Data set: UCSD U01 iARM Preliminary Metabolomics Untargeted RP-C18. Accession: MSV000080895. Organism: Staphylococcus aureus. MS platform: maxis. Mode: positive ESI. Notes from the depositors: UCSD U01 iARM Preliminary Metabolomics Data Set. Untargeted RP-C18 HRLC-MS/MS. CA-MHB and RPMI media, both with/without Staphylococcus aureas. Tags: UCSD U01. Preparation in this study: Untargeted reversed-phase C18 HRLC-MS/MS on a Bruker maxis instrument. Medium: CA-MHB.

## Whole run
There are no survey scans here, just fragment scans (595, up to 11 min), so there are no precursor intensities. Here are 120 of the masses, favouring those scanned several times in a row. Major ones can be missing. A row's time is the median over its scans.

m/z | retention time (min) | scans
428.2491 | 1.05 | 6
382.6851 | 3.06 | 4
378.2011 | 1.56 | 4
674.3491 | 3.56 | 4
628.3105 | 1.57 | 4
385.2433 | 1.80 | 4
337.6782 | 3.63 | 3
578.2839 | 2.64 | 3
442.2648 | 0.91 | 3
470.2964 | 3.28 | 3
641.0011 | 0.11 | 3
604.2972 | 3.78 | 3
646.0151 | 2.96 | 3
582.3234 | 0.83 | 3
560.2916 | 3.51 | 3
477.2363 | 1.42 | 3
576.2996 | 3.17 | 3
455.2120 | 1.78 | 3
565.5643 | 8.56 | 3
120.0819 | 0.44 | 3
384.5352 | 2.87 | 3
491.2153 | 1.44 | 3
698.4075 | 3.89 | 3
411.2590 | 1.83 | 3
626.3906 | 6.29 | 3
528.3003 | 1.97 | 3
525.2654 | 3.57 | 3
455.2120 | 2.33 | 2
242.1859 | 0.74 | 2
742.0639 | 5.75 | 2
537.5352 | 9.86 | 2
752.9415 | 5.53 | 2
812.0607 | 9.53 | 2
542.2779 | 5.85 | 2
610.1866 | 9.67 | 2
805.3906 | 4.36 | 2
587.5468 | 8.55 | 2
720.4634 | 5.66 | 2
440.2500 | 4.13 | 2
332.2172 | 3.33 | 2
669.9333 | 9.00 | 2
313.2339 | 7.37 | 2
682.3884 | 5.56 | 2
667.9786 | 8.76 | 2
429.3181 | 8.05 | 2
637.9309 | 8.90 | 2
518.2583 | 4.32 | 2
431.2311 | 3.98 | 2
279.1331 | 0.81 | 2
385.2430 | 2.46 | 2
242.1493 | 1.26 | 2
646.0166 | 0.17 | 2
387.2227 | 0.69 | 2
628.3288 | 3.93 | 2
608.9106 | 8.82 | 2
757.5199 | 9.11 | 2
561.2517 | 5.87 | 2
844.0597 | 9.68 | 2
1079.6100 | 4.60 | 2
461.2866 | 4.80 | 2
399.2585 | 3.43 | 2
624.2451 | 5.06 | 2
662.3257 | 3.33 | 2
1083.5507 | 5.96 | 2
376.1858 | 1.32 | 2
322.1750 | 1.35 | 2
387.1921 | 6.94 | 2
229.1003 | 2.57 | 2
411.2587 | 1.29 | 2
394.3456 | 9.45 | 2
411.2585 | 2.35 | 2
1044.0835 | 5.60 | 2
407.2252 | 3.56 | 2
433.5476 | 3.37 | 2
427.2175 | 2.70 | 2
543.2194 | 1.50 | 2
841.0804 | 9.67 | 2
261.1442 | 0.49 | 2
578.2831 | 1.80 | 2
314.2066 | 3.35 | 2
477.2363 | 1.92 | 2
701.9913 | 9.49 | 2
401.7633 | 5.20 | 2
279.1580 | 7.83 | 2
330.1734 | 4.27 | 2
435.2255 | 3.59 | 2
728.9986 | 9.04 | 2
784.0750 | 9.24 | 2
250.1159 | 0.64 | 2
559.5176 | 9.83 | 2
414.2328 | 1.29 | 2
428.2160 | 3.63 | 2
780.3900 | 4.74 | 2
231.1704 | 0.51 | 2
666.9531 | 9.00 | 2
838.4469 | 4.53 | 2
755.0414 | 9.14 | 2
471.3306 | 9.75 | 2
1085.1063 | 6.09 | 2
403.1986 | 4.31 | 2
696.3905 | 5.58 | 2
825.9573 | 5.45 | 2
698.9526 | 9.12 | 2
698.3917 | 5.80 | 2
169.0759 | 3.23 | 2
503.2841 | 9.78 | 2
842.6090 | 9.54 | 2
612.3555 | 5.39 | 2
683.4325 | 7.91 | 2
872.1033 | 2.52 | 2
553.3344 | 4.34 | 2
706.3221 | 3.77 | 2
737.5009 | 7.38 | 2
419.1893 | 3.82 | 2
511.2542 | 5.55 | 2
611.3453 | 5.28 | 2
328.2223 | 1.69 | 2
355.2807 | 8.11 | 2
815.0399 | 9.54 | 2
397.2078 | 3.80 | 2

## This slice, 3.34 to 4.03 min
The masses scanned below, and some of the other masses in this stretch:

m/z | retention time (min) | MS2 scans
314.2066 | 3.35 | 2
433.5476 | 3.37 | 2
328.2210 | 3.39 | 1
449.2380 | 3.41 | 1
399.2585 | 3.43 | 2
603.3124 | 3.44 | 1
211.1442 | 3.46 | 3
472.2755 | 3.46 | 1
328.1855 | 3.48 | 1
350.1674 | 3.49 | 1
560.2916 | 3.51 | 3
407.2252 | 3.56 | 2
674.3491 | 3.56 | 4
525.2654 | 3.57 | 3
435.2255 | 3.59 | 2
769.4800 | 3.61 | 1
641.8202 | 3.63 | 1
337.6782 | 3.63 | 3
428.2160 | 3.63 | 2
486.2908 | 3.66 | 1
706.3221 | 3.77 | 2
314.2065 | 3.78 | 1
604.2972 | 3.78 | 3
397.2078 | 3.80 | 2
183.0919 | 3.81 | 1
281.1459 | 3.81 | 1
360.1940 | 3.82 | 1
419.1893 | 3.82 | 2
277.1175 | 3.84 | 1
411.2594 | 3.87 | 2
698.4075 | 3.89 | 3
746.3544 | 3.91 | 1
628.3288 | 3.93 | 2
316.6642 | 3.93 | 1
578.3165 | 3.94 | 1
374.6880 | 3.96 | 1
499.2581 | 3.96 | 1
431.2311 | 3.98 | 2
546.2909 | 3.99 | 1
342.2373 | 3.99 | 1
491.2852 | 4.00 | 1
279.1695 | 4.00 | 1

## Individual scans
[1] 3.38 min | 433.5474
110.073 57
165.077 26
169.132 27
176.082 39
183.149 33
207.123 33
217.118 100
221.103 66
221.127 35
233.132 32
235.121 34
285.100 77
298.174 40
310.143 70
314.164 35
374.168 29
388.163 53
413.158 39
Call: Unassigned.

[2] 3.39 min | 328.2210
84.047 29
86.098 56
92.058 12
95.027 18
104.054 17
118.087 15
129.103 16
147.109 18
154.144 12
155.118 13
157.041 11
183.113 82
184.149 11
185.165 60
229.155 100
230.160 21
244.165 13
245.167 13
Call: Ion C16H30N3O4+, likely [M+H]+ of C16H29N3O4; structure open. A better scan would help confirm this.
Peak formulas, by exact mass: 245.167 = C15H21N2O+ | 244.165 = C11H22N3O3+ | 229.155 = C11H21N2O3+ | 185.165 = C10H21N2O+ | 183.113 = C9H15N2O2+ | 157.041 = C9H5N2O+ | 155.118 = C8H15N2O+ | 129.103 = C6H13N2O+ | 118.087 = C5H12NO2+ | 86.098 = C5H12N+
Possible structures for C16H29N3O4 [M+H]+ (probability): CCC(C)C(NC(=O)C1CCCN1C(=O)C(N)C(C)C)C(=O)O 0.22 | Diprotin B, CC(C)CC(NC(=O)C1CCCN1C(=O)C(N)C(C)C)C(=O)O 0.17 | something else 0.61

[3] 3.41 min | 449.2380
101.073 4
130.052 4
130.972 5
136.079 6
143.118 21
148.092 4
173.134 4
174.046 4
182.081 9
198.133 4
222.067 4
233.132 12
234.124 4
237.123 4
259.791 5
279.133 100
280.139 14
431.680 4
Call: Ion C22H33N4O6+, likely [M+H]+ of C22H32N4O6; structure open. Likely class: Polypeptides. A better scan would help confirm this.
Peak formulas, by exact mass: 237.123 = C12H17N2O3+ | 234.124 = C12H16N3O2+ | 222.067 = C13H8N3O+ | 182.081 = C9H12NO3+ | 173.134 = C13H17+ | 143.118 = C7H15N2O+ | 101.073 = C4H9N2O+
Possible structures for C22H32N4O6 [M+H]+ (probability): CCC(C)C(NC(=O)CN)C(=O)N1CCCC1C(=O)NC(Cc1ccc(O)cc1)C(=O)O (in silico) 0.15 | CC(N)C(=O)NC(C(=O)N1CCCC1C(=O)NC(Cc1ccc(O)cc1)C(=O)O)C(C)C (in silico) 0.03 | something else 0.82

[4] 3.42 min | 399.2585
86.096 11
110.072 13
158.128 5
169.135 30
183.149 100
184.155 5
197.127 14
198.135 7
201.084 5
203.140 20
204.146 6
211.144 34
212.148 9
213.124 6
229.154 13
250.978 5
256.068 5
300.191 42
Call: Ion C19H35N4O5+, likely [M+H]+ of C19H34N4O5; structure open. A better scan would help confirm this.
Peak formulas, by exact mass: 300.191 = C14H26N3O4+ | 229.154 = C11H21N2O3+ | 213.124 = C10H17N2O3+ | 211.144 = C11H19N2O2+ | 203.140 = C9H19N2O3+ | 183.149 = C10H19N2O+ | 169.135 = C9H17N2O+ | 158.128 = C7H16N3O+ | 110.072 = C5H8N3+ | 86.096 = C5H12N+
Possible structures for C19H34N4O5 [M+H]+ (probability): CCC(C)C(NC(=O)C1CCCN1C(=O)C(N)C(C)C)C(=O)NC(C)C(=O)O (in silico) 0.05 | CC(C)CC(NC(=O)C1CCCN1C(=O)C(N)C(C)C)C(=O)NC(C)C(=O)O (in silico) 0.05 | something else 0.90

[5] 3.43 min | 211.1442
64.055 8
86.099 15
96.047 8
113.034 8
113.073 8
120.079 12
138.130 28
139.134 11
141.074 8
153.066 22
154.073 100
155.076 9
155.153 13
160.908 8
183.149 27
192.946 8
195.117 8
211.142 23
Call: Tentatively Cyclo(proline-leucine), CC(C)CC1NC(=O)C2CCCN2C1=O or a related isomer (C11H18N2O2, [M+H]+). Likely class: Carboxylic acids and derivatives.
Peak formulas, by exact mass: 211.142 = C11H19N2O2+ (precursor) | 183.149 = C10H19N2O+ | 153.066 = C7H9N2O2+ | 138.130 = C9H16N+ | 113.073 = C5H9N2O+ | 113.034 = C4H5N2O2+ | 86.099 = C5H12N+

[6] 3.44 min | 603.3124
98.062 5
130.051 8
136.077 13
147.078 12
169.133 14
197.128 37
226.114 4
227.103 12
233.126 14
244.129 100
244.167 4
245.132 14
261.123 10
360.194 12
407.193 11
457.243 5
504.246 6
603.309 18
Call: Tentatively CC(C)C(N)C(=O)N1CCCC1C(=O)NC(Cc1ccc(O)cc1)C(=O)N1CCCC1C(=O)NC(CCC(N)=O)C(=O)O or a related isomer (C29H42N6O8, [M+H]+). A better scan would help confirm this.
Peak formulas, by exact mass: 603.309 = C29H43N6O8+ (precursor) | 504.246 = C24H34N5O7+ | 244.167 = C11H22N3O3+ | 233.126 = C8H17N4O4+ | 226.114 = C5H16N5O5+ | 197.128 = C10H17N2O2+ | 169.133 = C9H17N2O+ | 147.078 = C5H11N2O3+ | 136.077 = C8H10NO+ | 130.051 = C5H8NO3+ | 98.062 = C5H8NO+

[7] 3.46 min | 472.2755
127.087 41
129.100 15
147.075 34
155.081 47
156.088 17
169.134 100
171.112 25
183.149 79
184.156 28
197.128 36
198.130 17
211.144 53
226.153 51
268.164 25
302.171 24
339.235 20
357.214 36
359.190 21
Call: Ion C21H38N5O7+, likely [M+H]+ of C21H37N5O7; structure open.
Peak formulas, by exact mass: 359.190 = C15H27N4O6+ | 357.214 = C16H29N4O5+ | 226.153 = C6H20N5O4+ | 211.144 = C11H19N2O2+ | 184.156 = C8H18N5+ | 183.149 = C10H19N2O+ | 169.134 = C9H17N2O+ | 155.081 = C7H11N2O2+ | 127.087 = C6H11N2O+

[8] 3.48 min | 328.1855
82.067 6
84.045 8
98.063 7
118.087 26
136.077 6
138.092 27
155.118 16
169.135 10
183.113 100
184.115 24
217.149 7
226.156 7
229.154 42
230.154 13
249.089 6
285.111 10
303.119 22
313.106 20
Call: By mass alone: 118.087 C5H12NO2+, 84.045 C4H6NO+, 82.067 C5H8N+. Candidate ion formulas, none certain: C15H26N3O5+, score 0.15.

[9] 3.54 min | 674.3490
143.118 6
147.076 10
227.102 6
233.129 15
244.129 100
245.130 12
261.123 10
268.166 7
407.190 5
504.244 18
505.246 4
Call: Tentatively CC(N)C(=O)NC(C(=O)N1CCCC1C(=O)NC(Cc1ccc(O)cc1)C(=O)N1CCCC1C(=O)NC(CCC(N)=O)C(=O)O)C(C)C or a related isomer (C32H47N7O9, [M+H]+).
Peak formulas, by exact mass: 233.129 = C13H17N2O2+ | 147.076 = C5H11N2O3+ | 143.118 = C7H15N2O+

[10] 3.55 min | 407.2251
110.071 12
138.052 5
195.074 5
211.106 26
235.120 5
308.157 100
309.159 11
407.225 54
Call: Ion C18H32N4NaO5+, likely [M+Na]+ of C18H32N4O5; structure open. Likely class: Polypeptides.
Peak formulas, by exact mass: 407.225 = C18H32N4NaO5+ (precursor) | 308.157 = C13H23N3NaO4+
Possible structures for C18H32N4O5 [M+Na]+ (probability): CCC(C)C(N)C(=O)NCC(=O)N1CCCC1C(=O)NC(C(=O)O)C(C)C (in silico) 0.09 | CC(C)CC(N)C(=O)NCC(=O)N1CCCC1C(=O)NC(C(=O)O)C(C)C (in silico) 0.07 | something else 0.84

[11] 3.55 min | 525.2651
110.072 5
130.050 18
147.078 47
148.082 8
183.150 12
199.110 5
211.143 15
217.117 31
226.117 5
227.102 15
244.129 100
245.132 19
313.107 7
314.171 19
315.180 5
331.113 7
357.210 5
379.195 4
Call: Tentative composition C23H37N6O8+.
Peak formulas, by exact mass: 331.113 = C13H19N2O8+ | 313.107 = C13H17N2O7+ | 244.129 = C10H18N3O4+ | 199.110 = C9H15N2O3+ | 183.150 = C10H19N2O+ | 147.078 = C5H11N2O3+ | 130.050 = C5H8NO3+ | 110.072 = C5H8N3+

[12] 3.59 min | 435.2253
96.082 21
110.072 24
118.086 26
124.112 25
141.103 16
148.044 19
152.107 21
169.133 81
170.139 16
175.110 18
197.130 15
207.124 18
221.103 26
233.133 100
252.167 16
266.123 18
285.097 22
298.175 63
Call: By mass alone: 118.086 C5H12NO2+, 96.082 C6H10N+.

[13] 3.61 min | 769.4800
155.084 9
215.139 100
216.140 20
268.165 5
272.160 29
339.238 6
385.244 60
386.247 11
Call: Comes out with scan 10, and the two masses fit one molecule, C18H32N4O5, as [M+Na]+ there and [2M+H]+ here. The ion is then C36H65N8O10+.
Peak formulas, by exact mass: 155.084 = C7H11N2O2+

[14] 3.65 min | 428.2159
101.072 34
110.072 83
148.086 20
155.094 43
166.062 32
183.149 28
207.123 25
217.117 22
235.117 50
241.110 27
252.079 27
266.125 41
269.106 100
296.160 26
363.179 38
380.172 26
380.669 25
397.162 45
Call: By mass alone: 101.072 C4H9N2O+.

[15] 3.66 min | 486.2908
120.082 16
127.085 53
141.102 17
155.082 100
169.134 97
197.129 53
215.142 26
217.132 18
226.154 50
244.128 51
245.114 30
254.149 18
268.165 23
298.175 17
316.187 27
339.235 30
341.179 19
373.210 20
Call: Ion C22H40N5O7+, likely [M+H]+ of C22H39N5O7; structure open.
Peak formulas, by exact mass: 339.235 = C16H35O7+ | 245.114 = C10H17N2O5+ | 197.129 = C10H17N2O2+ | 169.134 = C9H17N2O+ | 155.082 = C7H11N2O2+ | 141.102 = C7H13N2O+ | 120.082 = C8H10N+

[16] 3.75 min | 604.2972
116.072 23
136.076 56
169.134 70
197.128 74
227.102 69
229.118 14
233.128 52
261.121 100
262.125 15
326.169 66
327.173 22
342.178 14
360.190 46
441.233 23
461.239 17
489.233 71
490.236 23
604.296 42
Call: [M+H]+ of C29H41N5O9; probably beta-casochemotide-1, CC(C)C(NC(=O)C1CCCN1C(=O)C(N)Cc1ccc(O)cc1)C(=O)NC(CCC(=O)O)C(=O)N1CCCC1C(=O)O or a near isomer.
Peak formulas, by exact mass: 604.296 = C29H42N5O9+ (precursor) | 489.233 = C24H33N4O7+ | 461.239 = C23H33N4O6+ | 233.128 = C13H17N2O2+ | 229.118 = C10H17N2O4+ | 197.128 = C10H17N2O2+ | 169.134 = C9H17N2O+ | 136.076 = C8H10NO+ | 116.072 = C5H10NO2+

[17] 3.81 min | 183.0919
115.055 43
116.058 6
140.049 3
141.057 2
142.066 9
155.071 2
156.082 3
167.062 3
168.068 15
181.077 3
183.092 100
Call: Best structure, with high confidence: Harman, Cc1nccc2c1[nH]c1ccccc12 (C12H10N2, [M+H]+). Likely class: Harmala alkaloids.
Peak formulas, by exact mass: 183.092 = C12H11N2+ (precursor) | 167.062 = C11H7N2+ | 156.082 = C11H10N+ | 142.066 = C10H8N+ | 140.049 = C10H6N+ | 115.055 = C9H7+
Possible structures for C12H10N2 [M+H]+ (probability): Harman, Cc1nccc2c1[nH]c1ccccc12 0.91 | something else 0.09

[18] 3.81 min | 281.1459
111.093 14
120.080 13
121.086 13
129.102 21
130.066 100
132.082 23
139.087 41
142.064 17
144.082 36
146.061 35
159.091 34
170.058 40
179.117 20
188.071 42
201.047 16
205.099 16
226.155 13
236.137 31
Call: By mass alone: 144.082 C10H10N+, 130.066 C9H8N+, 121.086 C5H13O3+, 111.093 C6H11N2+. Possible markers: 130.066 (indole methylene).

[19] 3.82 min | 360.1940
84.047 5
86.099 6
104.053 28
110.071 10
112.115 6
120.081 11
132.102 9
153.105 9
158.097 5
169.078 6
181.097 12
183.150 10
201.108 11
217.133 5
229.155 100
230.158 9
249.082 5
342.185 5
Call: Ion C16H30N3O4S+, likely [M+H]+ of C16H29N3O4S; structure open.
Peak formulas, by exact mass: 342.185 = C16H28N3O3S+ | 229.155 = C11H21N2O3+ | 217.133 = C13H17N2O+ | 201.108 = C9H17N2OS+ | 183.150 = C10H19N2O+ | 181.097 = C9H13N2O2+ | 169.078 = C11H9N2+ | 158.097 = C11H12N+ | 132.102 = C6H14NO2+ | 120.081 = C8H10N+ | 110.071 = C5H8N3+ | 104.053 = C4H10NS+
Possible structures for C16H29N3O4S [M+H]+ (probability): Met-Pro-Ile, CCC(C)C(NC(=O)C1CCCN1C(=O)C(N)CCSC)C(=O)O 0.26 | Met-Pro-Leu, CSCCC(N)C(=O)N1CCCC1C(=O)NC(CC(C)C)C(=O)O 0.21 | something else 0.53

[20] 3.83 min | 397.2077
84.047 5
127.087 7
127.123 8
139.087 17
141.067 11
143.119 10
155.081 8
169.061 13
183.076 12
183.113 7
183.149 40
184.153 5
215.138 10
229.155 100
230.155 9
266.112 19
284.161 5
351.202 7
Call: Ion C18H29N4O6+, likely [M+H]+ of C18H28N4O6; structure open.
Peak formulas, by exact mass: 351.202 = C17H27N4O4+ | 284.161 = C13H22N3O4+ | 266.112 = C12H16N3O4+ | 230.155 = C15H20NO+ | 229.155 = C11H21N2O3+ | 215.138 = C10H19N2O3+ | 183.149 = C10H19N2O+ | 183.113 = C9H15N2O2+ | 183.076 = C8H11N2O3+ | 169.061 = C7H9N2O3+ | 155.081 = C7H11N2O2+ | 143.119 = C7H15N2O+ | 141.067 = C6H9N2O2+ | 139.087 = C7H11N2O+ | 127.123 = C7H15N2+ | 127.087 = C6H11N2O+
Possible structures for C18H28N4O6 [M+H]+ (probability): CCC(C)C(NC(=O)C1CCCN1C(=O)CNC(=O)C1CCC(=O)N1)C(=O)O (in silico) 0.12 | CC(C)CC(NC(=O)C1CCCN1C(=O)CNC(=O)C1CCC(=O)N1)C(=O)O (in silico) 0.06 | something else 0.82

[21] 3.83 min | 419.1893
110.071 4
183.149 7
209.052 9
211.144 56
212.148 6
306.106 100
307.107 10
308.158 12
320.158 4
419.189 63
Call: Comes out with scan 20, and the two masses fit one molecule, C18H28N4O6, as [M+H]+ there and [M+Na]+ here. That would make the ion C18H28N4NaO6+.
Peak formulas, by exact mass: 419.189 = C18H28N4NaO6+ (precursor) | 308.158 = C13H23N3NaO4+ | 306.106 = C12H17N3NaO5+
Possible structures for C18H28N4O6 [M+Na]+ (probability): CCC(C)C(NC(=O)C1CCCN1C(=O)CNC(=O)C1CCC(=O)N1)C(=O)O (in silico) 0.15 | CC(C)CC(NC(=O)C1CCCN1C(=O)CNC(=O)C1CCC(=O)N1)C(=O)O (in silico) 0.05 | something else 0.80

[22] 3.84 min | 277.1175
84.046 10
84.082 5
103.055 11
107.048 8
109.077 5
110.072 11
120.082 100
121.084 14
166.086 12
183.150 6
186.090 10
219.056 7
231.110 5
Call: Tentative composition C14H17N2O4+. Likely class: Carboxylic acids and derivatives.
Peak formulas, by exact mass: 166.086 = C9H12NO2+ | 120.082 = C8H10N+ | 109.077 = C6H9N2+ | 107.048 = C7H7O+ | 103.055 = C8H7+ | 84.082 = C5H10N+ | 84.046 = C4H6NO+
Possible structures for C14H18N2O5 [M+H-H2O]+ (probability): Glutamylphenylalanine, NC(CCC(=O)NC(Cc1ccccc1)C(=O)O)C(=O)O 0.26 | something else 0.74

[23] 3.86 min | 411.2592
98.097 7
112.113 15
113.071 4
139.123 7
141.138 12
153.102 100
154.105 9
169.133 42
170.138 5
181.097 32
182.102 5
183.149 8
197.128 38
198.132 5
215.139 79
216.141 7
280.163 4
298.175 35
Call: Ion C20H35N4O5+, likely [M+H]+ of C20H34N4O5; structure open.
Peak formulas, by exact mass: 298.175 = C14H24N3O4+ | 215.139 = C10H19N2O3+ | 197.128 = C10H17N2O2+ | 183.149 = C10H19N2O+ | 181.097 = C9H13N2O2+ | 169.133 = C9H17N2O+ | 153.102 = C8H13N2O+ | 141.138 = C8H17N2+ | 139.123 = C8H15N2+ | 113.071 = C5H9N2O+ | 112.113 = C7H14N+ | 98.097 = C6H12N+

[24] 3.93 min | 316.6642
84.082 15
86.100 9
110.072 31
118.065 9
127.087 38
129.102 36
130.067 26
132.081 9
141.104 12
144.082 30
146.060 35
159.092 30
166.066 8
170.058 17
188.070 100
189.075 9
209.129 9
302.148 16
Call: By mass alone: 84.082 C5H10N+.

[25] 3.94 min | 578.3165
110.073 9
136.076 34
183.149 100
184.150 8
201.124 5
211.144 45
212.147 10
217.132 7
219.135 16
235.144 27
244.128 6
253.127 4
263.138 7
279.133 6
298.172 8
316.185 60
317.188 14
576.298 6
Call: Ion C28H44N5O8+, likely [M+H]+ of C28H43N5O8; structure open.
Peak formulas, by exact mass: 298.172 = C9H24N5O6+ | 253.127 = C10H21O7+ | 235.144 = C13H19N2O2+ | 219.135 = C9H19N2O4+ | 211.144 = C11H19N2O2+ | 201.124 = C9H17N2O3+ | 183.149 = C10H19N2O+ | 136.076 = C8H10NO+

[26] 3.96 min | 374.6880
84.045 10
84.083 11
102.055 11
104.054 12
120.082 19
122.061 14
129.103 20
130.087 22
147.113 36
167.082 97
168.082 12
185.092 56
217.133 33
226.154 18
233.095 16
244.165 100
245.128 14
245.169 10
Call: By mass alone: 102.055 C4H8NO2+, 84.083 C5H10N+, 84.045 C4H6NO+.

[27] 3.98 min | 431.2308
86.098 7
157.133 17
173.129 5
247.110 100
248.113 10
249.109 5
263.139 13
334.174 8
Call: Tentatively CSCCC(NC(=O)C1CCCN1C(=O)C(CC(C)C)NC(=O)C(C)N)C(=O)O or a related isomer (C19H34N4O5S, [M+H]+).
Peak formulas, by exact mass: 263.139 = C14H19N2O3+ | 247.110 = C10H19N2O3S+ | 173.129 = C8H17N2O2+ | 157.133 = C8H17N2O+ | 86.098 = C5H12N+

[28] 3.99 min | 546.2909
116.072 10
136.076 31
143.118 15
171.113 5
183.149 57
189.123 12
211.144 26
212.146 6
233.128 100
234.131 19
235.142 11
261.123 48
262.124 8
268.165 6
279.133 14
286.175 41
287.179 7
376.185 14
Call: Ion C27H40N5O7+, likely [M+H]+ of C27H39N5O7; structure open.
Peak formulas, by exact mass: 233.128 = C13H17N2O2+ | 211.144 = C11H19N2O2+ | 189.123 = C8H17N2O3+ | 171.113 = C8H15N2O2+ | 143.118 = C7H15N2O+ | 136.076 = C8H10NO+ | 116.072 = C5H10NO2+

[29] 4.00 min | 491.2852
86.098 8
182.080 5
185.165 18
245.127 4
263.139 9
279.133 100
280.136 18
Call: Ion C25H39N4O6+, likely [M+H]+ of C25H38N4O6; structure open.
Peak formulas, by exact mass: 185.165 = C10H21N2O+ | 86.098 = C5H12N+
Possible structures for C25H38N4O6 [M+H]+ (probability): CCC(C)C(NC(=O)C(N)C(C)C)C(=O)N1CCCC1C(=O)NC(Cc1ccc(O)cc1)C(=O)O (in silico) 0.05 | CC(C)CC(N)C(=O)NC(C(=O)N1CCCC1C(=O)NC(Cc1ccc(O)cc1)C(=O)O)C(C)C (in silico) 0.03 | CCC(C)C(N)C(=O)NC(C(=O)N1CCCC1C(=O)NC(Cc1ccc(O)cc1)C(=O)O)C(C)C (in silico) 0.03 | CC(C)CC(NC(=O)C(N)C(C)C)C(=O)N1CCCC1C(=O)NC(Cc1ccc(O)cc1)C(=O)O (in silico) 0.03 | something else 0.86

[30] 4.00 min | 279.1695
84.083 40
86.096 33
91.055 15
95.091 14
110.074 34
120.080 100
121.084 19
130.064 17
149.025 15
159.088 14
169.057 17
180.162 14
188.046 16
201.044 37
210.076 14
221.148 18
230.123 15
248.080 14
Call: Ion C15H23N2O3+, likely [M+H]+ of C15H22N2O3; structure open. A better scan would help confirm this.
Peak formulas, by exact mass: 149.025 = C8H5O3+ | 130.064 = C9H8N+ | 120.080 = C8H10N+ | 91.055 = C7H7+ | 86.096 = C5H12N+ | 84.083 = C5H10N+

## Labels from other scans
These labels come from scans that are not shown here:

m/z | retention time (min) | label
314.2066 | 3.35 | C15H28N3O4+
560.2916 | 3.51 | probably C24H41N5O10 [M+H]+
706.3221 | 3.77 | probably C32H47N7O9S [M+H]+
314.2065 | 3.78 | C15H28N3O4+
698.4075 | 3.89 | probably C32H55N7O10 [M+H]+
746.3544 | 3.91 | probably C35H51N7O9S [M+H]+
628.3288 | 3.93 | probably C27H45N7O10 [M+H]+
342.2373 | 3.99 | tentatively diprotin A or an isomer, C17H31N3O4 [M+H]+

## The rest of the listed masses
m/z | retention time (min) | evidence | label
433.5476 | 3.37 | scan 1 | no label
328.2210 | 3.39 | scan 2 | probably C16H29N3O4 [M+H]+
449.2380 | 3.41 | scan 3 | probably C22H32N4O6 [M+H]+
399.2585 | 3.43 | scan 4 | probably C19H34N4O5 [M+H]+
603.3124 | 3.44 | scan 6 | tentatively CC(C)C(N)C(=O)N1CCCC1C(=O)NC(Cc1ccc(O)cc1)C(=O)N1CCCC1C(=O)NC(CCC(N)=O)C(=O)O or an isomer, C29H42N6O8 [M+H]+
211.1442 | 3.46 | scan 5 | tentatively Cyclo(proline-leucine) or an isomer, C11H18N2O2 [M+H]+
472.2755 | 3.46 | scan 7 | probably C21H37N5O7 [M+H]+
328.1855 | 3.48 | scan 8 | no label
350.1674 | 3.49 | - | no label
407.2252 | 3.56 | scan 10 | probably C18H32N4O5 [M+Na]+
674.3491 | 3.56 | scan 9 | tentatively CC(N)C(=O)NC(C(=O)N1CCCC1C(=O)NC(Cc1ccc(O)cc1)C(=O)N1CCCC1C(=O)NC(CCC(N)=O)C(=O)O)C(C)C or an isomer, C32H47N7O9 [M+H]+
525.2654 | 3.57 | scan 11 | tentatively C23H37N6O8+
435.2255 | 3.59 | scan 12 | no label
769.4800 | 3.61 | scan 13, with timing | probably [2M+H]+ of the molecule that gives 407.2252 (C18H32N4O5)
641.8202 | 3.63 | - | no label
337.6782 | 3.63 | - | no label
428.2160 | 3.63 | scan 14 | no label
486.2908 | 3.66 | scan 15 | probably C22H39N5O7 [M+H]+
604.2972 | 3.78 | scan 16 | likely beta-casochemotide-1 or an isomer, C29H41N5O9 [M+H]+
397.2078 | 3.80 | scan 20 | probably C18H28N4O6 [M+H]+
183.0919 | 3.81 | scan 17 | Harman, C12H10N2 [M+H]+
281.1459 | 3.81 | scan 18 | no label
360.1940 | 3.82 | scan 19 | probably C16H29N3O4S [M+H]+
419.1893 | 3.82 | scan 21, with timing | probably [M+Na]+ of the molecule that gives 397.2078 (C18H28N4O6)
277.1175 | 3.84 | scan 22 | tentatively C14H17N2O4+
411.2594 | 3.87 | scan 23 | probably C20H34N4O5 [M+H]+
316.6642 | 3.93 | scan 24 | no label
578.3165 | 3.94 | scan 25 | probably C28H43N5O8 [M+H]+
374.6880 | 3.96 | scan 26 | no label
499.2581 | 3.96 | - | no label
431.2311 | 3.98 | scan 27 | tentatively CSCCC(NC(=O)C1CCCN1C(=O)C(CC(C)C)NC(=O)C(C)N)C(=O)O or an isomer, C19H34N4O5S [M+H]+
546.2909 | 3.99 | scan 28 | probably C27H39N5O7 [M+H]+
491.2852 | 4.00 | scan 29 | probably C25H38N4O6 [M+H]+
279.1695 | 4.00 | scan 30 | probably C15H22N2O3 [M+H]+

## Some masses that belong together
- At 3.56 min, 2 masses probably come from one molecule, C18H32N4O5: 407.2252 [M+Na]+ and 769.4800 [2M+H]+.
- At 3.80 min, 2 masses probably come from one molecule, C18H28N4O6: 397.2078 [M+H]+ and 419.1893 [M+Na]+.